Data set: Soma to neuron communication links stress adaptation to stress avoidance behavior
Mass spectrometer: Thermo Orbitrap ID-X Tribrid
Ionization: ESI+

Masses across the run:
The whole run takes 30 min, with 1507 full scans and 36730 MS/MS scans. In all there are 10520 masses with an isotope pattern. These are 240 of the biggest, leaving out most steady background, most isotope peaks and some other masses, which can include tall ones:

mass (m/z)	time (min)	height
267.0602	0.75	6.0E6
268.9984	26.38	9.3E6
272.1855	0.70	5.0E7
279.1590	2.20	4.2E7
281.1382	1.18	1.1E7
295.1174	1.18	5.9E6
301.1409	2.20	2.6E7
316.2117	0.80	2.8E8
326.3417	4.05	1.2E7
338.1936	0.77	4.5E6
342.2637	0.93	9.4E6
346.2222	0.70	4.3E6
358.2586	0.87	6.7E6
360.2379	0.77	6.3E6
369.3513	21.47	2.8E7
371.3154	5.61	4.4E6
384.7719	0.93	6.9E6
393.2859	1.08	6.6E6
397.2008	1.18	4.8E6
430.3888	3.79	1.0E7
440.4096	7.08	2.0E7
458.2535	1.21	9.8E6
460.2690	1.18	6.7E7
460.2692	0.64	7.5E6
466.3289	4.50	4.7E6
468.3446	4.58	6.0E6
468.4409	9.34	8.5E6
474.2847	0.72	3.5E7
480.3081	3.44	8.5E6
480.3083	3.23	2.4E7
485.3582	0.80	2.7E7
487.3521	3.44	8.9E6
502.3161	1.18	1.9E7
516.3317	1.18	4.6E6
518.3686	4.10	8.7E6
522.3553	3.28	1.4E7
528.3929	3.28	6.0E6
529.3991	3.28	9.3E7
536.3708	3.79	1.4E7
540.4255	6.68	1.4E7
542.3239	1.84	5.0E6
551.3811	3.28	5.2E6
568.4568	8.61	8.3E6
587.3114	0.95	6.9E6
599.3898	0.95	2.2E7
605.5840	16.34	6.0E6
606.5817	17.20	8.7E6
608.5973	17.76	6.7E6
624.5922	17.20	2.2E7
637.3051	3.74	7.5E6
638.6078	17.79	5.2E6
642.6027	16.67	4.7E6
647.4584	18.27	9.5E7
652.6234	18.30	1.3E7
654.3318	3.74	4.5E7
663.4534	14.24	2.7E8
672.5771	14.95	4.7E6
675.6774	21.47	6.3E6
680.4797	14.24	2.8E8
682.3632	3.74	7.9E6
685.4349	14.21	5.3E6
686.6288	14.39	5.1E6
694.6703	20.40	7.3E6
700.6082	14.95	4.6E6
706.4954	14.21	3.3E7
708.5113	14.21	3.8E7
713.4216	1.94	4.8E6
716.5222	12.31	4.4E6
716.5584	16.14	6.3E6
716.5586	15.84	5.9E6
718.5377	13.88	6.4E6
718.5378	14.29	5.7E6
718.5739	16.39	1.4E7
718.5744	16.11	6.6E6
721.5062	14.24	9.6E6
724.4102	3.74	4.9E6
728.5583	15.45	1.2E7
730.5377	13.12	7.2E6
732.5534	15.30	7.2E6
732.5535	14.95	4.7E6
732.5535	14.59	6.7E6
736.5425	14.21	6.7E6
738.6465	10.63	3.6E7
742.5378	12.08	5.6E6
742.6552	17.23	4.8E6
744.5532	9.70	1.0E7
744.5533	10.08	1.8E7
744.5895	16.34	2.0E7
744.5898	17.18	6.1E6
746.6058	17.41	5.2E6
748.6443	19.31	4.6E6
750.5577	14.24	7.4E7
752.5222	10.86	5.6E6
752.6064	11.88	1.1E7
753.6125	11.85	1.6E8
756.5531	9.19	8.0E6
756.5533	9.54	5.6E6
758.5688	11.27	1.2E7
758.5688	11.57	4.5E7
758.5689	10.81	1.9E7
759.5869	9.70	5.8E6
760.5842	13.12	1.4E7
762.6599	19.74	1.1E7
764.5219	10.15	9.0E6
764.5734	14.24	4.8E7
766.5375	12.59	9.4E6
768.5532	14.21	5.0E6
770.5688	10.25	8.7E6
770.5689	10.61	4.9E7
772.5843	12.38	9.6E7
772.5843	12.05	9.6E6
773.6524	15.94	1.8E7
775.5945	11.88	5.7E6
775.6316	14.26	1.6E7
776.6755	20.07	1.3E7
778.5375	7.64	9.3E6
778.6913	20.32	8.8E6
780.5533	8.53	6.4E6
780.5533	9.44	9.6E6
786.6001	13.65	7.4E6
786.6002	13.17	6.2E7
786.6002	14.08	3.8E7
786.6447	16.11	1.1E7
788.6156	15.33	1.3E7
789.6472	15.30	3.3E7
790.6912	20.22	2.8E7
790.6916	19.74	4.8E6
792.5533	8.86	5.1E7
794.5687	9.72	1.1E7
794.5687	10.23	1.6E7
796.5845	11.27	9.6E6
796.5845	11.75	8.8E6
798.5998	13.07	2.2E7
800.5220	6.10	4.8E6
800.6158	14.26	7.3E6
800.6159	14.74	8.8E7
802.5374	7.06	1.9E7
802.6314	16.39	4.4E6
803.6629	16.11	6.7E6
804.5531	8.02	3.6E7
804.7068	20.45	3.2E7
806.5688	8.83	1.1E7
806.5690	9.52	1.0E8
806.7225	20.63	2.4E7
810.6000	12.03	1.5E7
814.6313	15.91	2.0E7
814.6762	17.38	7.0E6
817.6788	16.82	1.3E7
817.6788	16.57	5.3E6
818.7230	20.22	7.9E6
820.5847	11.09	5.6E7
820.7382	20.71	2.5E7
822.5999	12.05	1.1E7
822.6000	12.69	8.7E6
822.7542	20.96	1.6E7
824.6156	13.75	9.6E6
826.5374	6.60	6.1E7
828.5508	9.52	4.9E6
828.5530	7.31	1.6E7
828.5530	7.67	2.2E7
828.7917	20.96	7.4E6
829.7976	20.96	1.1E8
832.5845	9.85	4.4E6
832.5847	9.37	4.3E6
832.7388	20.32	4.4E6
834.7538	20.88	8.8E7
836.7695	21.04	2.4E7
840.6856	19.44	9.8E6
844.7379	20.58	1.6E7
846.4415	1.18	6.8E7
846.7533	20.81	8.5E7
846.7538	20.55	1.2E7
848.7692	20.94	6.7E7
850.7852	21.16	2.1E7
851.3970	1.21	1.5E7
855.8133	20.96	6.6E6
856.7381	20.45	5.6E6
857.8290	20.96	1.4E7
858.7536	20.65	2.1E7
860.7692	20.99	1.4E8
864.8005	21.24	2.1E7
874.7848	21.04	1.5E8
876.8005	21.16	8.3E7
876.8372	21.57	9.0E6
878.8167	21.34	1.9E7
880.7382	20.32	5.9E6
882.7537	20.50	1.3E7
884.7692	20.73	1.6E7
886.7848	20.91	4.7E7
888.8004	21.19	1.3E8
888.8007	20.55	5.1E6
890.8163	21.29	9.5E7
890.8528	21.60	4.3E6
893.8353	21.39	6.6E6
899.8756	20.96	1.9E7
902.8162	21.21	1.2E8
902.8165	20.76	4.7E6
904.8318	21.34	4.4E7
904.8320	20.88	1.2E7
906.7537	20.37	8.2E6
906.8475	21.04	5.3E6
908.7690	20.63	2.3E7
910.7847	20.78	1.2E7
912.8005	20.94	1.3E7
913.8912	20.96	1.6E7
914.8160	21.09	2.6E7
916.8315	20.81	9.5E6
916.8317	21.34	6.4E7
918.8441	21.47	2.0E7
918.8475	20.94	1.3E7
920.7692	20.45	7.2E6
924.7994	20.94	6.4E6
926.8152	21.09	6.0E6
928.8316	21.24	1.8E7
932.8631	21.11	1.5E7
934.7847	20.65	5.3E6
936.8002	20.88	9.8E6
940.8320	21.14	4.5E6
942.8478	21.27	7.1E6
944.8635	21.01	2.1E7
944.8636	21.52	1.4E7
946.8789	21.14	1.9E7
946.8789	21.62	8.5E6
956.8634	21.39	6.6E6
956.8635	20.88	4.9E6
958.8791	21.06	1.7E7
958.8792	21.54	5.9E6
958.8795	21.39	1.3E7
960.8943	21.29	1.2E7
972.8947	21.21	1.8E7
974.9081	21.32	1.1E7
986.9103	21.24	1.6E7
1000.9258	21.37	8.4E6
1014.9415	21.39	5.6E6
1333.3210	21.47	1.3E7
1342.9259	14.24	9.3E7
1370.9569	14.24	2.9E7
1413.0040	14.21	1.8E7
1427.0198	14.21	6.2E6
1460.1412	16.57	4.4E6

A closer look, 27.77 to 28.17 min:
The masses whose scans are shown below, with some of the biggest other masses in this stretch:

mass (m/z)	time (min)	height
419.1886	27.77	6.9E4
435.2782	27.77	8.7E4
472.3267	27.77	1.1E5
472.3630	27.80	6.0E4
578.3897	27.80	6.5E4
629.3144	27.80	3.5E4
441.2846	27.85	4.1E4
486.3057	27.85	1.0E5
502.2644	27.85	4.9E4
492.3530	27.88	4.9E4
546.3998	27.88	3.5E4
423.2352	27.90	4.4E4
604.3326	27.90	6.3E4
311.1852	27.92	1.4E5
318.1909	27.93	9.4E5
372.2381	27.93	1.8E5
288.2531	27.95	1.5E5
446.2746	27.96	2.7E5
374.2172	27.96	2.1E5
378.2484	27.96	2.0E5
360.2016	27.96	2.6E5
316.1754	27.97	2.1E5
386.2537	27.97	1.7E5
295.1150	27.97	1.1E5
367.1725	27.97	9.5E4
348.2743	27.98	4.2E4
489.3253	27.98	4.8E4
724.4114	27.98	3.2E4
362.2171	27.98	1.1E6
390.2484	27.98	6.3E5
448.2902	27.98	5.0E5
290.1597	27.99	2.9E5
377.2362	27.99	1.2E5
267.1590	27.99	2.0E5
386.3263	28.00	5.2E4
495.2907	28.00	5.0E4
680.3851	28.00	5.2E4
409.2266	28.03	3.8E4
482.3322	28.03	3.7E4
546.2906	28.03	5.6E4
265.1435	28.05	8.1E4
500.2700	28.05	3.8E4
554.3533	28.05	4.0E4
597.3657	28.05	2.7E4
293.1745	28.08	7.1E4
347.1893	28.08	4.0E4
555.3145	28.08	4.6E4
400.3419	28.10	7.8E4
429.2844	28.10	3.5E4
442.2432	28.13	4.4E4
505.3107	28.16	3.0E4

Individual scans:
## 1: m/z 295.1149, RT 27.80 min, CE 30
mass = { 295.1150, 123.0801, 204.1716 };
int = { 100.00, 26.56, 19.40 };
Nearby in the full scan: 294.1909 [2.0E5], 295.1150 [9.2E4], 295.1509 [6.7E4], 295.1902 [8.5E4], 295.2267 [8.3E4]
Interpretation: The ion is C13H20NaO6+. This ion alone may not settle the call. Estimated probability 0.93.
Annotated peaks:
  295.1150 C13H20NaO6+ (precursor)
  123.0801 C8H11O+

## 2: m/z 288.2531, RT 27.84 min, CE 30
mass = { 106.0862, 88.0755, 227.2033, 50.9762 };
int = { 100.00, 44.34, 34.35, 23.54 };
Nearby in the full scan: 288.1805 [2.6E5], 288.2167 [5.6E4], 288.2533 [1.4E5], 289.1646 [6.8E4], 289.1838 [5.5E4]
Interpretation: Lauryl diethanolamide, CCCCCCCCCCCC(=O)N(CCO)CCO or a close isomer (C16H33NO3, [M+H]+). Estimated probability 0.98. Class: Fatty Acyls.
Possible structures for C16H33NO3 [M+H]+ (probability):
  Lauryl diethanolamide, CCCCCCCCCCCC(=O)N(CCO)CCO: 16%
  none of these: 84%
Annotated peaks:
  106.0862 C4H12NO2+
  88.0755 C4H10NO+

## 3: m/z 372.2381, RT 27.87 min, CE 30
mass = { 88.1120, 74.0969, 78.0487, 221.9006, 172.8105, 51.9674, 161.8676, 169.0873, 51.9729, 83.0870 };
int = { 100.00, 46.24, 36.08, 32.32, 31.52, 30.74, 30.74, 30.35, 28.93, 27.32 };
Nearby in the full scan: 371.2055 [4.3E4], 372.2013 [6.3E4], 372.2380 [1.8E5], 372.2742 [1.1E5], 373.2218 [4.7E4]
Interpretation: Ion formula probably C19H34NO6+. A better scan would help confirm this. The spectrum may be mixed.

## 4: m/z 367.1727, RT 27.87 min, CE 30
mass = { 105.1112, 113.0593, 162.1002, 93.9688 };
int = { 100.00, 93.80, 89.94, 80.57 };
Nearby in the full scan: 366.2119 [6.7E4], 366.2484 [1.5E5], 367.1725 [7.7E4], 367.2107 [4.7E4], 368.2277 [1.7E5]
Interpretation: The ion is C17H28NaO7+. This ion alone may not settle the call. The spectrum may be mixed.

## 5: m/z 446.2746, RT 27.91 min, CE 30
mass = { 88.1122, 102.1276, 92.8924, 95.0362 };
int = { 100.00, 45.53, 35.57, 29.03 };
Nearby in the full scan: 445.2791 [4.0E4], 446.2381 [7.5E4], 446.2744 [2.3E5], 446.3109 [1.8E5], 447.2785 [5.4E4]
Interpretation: Ion formula probably C22H40NO8+. This ion alone may not settle the call. Estimated probability 0.73. The spectrum may be mixed.
Annotated peaks:
  102.1276 C6H16N+
  95.0362 C5H5NO+•
  88.1122 C5H14N+

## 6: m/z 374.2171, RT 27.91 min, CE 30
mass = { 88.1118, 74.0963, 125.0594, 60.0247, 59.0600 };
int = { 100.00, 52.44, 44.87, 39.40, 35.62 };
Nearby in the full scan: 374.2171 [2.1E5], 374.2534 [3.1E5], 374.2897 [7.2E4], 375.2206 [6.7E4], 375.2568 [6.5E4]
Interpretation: Ion formula probably C18H32NO7+. A better scan would help confirm this. Estimated probability 0.87. The spectrum may be mixed.
Annotated peaks:
  125.0594 C7H9O2+
  88.1118 C5H14N+
  74.0963 C4H12N+

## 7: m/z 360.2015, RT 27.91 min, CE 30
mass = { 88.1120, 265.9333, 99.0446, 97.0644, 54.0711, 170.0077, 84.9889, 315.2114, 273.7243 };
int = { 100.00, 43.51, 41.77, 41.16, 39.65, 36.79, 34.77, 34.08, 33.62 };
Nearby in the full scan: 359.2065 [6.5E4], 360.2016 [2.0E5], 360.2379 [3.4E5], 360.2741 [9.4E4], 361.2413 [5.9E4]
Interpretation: Ion formula probably C17H30NO7+. A better scan would help confirm this. Estimated probability 0.83. The spectrum may be mixed.
Annotated peaks:
  170.0077 C6H4NO5+
  99.0446 C5H7O2+
  97.0644 C6H9O+
  88.1120 C5H14N+

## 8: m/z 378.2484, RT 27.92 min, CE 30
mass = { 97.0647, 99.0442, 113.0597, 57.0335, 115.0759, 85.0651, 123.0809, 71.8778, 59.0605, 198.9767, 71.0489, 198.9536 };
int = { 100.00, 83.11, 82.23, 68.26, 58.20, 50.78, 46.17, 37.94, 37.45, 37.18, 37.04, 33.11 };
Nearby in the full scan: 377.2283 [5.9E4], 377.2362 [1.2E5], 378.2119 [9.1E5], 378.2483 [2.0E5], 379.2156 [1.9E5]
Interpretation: C18H36NO7+; most likely C18H32O7 as [M+NH4]+. No structure assigned. Estimated probability 0.87. The spectrum may be mixed.
Annotated peaks:
  123.0809 C8H11O+
  115.0759 C6H11O2+
  113.0597 C6H9O2+
  99.0442 C5H7O2+
  97.0647 C6H9O+
  85.0651 C5H9O+
  71.0489 C4H7O+
  57.0335 C3H5O+

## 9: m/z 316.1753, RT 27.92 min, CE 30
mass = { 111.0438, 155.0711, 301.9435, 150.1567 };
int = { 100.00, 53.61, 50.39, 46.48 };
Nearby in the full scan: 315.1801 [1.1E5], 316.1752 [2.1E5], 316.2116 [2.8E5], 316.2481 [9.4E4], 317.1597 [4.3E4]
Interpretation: Ion formula probably C15H26NO6+. The spectrum may be mixed.

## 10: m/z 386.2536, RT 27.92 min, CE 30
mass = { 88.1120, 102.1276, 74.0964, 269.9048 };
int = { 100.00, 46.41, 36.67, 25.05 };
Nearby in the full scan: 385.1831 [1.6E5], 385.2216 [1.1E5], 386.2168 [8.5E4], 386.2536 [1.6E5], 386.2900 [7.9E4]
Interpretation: Ion formula probably C20H36NO6+. Estimated probability 0.62. The spectrum may be mixed.
Annotated peaks:
  102.1276 C6H16N+
  88.1120 C5H14N+
  74.0964 C4H12N+

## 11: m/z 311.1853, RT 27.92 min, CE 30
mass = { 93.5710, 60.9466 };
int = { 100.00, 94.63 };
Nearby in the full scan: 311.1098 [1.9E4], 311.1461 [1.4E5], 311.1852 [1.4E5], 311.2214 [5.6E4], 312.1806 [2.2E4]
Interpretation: Ion formula probably C17H27O5+. This ion alone may not settle the call. Some main peaks are unassigned, so the spectrum may be mixed. The spectrum may be mixed.

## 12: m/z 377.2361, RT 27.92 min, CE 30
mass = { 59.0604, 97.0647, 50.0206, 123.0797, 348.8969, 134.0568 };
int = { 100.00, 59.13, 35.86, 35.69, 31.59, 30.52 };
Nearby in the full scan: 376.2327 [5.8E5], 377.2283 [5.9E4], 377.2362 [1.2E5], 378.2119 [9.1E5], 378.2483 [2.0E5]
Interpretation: Ion formula probably C18H34NO7+. What was isolated is the M+1 isotope of that ion. The spectrum may be mixed.

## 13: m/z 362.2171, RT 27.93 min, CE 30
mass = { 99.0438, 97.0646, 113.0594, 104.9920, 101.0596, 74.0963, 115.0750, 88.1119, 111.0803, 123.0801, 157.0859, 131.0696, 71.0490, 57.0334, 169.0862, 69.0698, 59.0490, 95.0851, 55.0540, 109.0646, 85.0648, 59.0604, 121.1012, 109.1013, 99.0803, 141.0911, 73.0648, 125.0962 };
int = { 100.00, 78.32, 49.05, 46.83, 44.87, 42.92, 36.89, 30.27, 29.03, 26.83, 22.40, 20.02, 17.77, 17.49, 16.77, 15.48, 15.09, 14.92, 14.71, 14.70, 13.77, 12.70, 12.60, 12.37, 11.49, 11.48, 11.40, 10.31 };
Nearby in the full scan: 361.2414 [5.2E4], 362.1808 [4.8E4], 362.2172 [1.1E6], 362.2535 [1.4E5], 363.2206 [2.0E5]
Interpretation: Ion formula probably C17H32NO7+. Estimated probability 0.59.
Annotated peaks:
  169.0862 C9H13O3+
  157.0859 C8H13O3+
  141.0911 C8H13O2+
  131.0696 C6H11O3+
  125.0962 C8H13O+
  123.0801 C8H11O+
  121.1012 C9H13+
  115.0750 C6H11O2+
  113.0594 C6H9O2+
  111.0803 C7H11O+
  109.1013 C8H13+
  109.0646 C7H9O+
  101.0596 C5H9O2+
  99.0803 C6H11O+
  99.0438 C5H7O2+
  97.0646 C6H9O+
  95.0851 C7H11+
  85.0648 C5H9O+
  73.0648 C4H9O+
  71.0490 C4H7O+
  69.0698 C5H9+
  59.0490 C3H7O+
  57.0334 C3H5O+
  55.0540 C4H7+

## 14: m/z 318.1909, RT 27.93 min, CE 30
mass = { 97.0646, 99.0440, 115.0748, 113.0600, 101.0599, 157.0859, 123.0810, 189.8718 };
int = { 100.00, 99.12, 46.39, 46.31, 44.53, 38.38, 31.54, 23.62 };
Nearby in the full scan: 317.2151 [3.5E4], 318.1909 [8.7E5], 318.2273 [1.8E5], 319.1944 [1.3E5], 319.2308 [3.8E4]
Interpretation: Ion formula probably C15H28NO6+. Estimated probability 0.87.
Annotated peaks:
  157.0859 C8H13O3+
  123.0810 C8H11O+
  115.0748 C6H11O2+
  113.0600 C6H9O2+
  101.0599 C5H9O2+
  99.0440 C5H7O2+
  97.0646 C6H9O+

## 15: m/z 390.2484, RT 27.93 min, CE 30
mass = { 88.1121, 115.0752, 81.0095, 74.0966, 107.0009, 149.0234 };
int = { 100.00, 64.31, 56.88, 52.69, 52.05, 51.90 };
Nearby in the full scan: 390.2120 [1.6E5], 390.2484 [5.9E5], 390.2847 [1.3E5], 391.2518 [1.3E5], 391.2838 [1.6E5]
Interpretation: Ion formula probably C19H36NO7+. A better scan would help confirm this. Estimated probability 0.77.
Annotated peaks:
  149.0234 C8H5O3+
  115.0752 C6H11O2+
  88.1121 C5H14N+
  74.0966 C4H12N+

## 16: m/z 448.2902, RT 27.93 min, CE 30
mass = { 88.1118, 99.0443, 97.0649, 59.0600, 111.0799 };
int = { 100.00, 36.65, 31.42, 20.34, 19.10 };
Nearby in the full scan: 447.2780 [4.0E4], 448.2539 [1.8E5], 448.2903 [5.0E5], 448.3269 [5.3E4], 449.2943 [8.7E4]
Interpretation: The ion is C22H42NO8+. A better scan would help confirm this. Estimated probability 0.91.
Annotated peaks:
  111.0799 C7H11O+
  99.0443 C5H7O2+
  97.0649 C6H9O+

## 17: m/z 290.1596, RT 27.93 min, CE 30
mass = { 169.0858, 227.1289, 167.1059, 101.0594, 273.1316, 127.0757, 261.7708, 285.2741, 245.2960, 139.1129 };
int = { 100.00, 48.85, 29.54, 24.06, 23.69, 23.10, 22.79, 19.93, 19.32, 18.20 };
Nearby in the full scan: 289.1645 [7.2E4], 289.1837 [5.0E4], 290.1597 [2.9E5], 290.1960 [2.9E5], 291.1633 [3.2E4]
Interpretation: C13H24NO6+; most likely C13H20O6 as [M+NH4]+. No structure assigned. Estimated probability 0.82. The spectrum may be mixed.
Annotated peaks:
  169.0858 C9H13O3+
  167.1059 C10H15O2+
  127.0757 C7H11O2+
  101.0594 C5H9O2+

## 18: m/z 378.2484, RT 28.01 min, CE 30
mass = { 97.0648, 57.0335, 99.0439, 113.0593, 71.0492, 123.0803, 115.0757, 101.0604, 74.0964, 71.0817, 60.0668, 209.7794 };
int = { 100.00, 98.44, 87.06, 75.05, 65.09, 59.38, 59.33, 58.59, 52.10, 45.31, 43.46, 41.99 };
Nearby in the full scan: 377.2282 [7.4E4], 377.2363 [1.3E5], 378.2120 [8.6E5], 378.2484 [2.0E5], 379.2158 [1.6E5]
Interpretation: The ion is C18H36NO7+. Estimated probability 0.99.
Annotated peaks:
  123.0803 C8H11O+
  115.0757 C6H11O2+
  113.0593 C6H9O2+
  101.0604 C5H9O2+
  99.0439 C5H7O2+
  97.0648 C6H9O+
  71.0492 C4H7O+
  57.0335 C3H5O+

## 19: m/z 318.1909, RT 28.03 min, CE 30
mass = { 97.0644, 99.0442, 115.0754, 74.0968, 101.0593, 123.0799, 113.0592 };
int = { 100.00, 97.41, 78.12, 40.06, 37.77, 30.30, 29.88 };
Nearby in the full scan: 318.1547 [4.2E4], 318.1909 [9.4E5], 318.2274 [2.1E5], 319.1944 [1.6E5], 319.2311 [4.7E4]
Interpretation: Ion formula probably C15H28NO6+. Estimated probability 0.87.
Annotated peaks:
  123.0799 C8H11O+
  115.0754 C6H11O2+
  113.0592 C6H9O2+
  101.0593 C5H9O2+
  99.0442 C5H7O2+
  97.0644 C6H9O+

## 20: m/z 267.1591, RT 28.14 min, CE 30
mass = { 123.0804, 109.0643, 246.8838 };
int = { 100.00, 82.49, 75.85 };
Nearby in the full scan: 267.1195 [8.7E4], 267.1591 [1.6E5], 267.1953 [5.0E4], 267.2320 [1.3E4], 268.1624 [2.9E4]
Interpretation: The ion is C15H23O4+. Estimated probability 0.99.
Annotated peaks:
  123.0804 C8H11O+
  109.0643 C7H9O+

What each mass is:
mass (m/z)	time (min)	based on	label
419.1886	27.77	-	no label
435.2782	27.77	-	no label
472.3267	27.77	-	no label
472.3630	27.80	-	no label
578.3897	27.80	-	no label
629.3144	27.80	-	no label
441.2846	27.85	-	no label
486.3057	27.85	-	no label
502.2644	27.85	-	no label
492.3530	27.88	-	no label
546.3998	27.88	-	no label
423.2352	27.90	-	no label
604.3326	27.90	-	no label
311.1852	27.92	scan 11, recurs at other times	tentatively C17H27O5+ (the spectrum may be mixed) (perhaps background, or a peak's tail)
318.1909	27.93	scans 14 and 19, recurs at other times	tentatively C15H28NO6+ (perhaps background, or a peak's tail)
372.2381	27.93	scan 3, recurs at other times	tentatively C19H34NO6+ (the spectrum may be mixed) (perhaps background, or a peak's tail)
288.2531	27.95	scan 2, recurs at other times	Lauryl diethanolamide or an isomer, C16H33NO3 [M+H]+, usually a lab contaminant (perhaps background, or a peak's tail)
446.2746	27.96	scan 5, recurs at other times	tentatively C22H40NO8+ (the spectrum may be mixed) (perhaps background, or a peak's tail)
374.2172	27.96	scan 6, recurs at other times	tentatively C18H32NO7+ (the spectrum may be mixed) (perhaps background, or a peak's tail)
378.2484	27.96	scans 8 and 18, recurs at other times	probably C18H32O7 [M+NH4]+ (the spectrum may be mixed) (perhaps background, or a peak's tail)
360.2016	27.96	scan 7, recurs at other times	tentatively C17H30NO7+ (the spectrum may be mixed) (perhaps background, or a peak's tail)
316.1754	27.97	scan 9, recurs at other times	tentatively C15H26NO6+ (the spectrum may be mixed) (perhaps background, or a peak's tail)
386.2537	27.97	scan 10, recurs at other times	tentatively C20H36NO6+ (the spectrum may be mixed) (perhaps background, or a peak's tail)
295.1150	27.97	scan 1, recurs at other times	probably C13H20NaO6+ (perhaps background, or a peak's tail)
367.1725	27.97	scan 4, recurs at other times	probably C17H28NaO7+ (the spectrum may be mixed) (perhaps background, or a peak's tail)
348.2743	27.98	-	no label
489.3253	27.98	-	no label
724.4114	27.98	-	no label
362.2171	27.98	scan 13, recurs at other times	tentatively C17H32NO7+ (perhaps background, or a peak's tail)
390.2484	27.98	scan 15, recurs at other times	tentatively C19H36NO7+ (perhaps background, or a peak's tail)
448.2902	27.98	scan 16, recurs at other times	probably C22H42NO8+ (perhaps background, or a peak's tail)
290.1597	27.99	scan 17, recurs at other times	probably C13H20O6 [M+NH4]+ (the spectrum may be mixed) (perhaps background, or a peak's tail)
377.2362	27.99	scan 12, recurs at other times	perhaps an isotope peak of C18H34NO7+ (perhaps background, or a peak's tail)
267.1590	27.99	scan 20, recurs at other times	C15H23O4+ (perhaps background, or a peak's tail)
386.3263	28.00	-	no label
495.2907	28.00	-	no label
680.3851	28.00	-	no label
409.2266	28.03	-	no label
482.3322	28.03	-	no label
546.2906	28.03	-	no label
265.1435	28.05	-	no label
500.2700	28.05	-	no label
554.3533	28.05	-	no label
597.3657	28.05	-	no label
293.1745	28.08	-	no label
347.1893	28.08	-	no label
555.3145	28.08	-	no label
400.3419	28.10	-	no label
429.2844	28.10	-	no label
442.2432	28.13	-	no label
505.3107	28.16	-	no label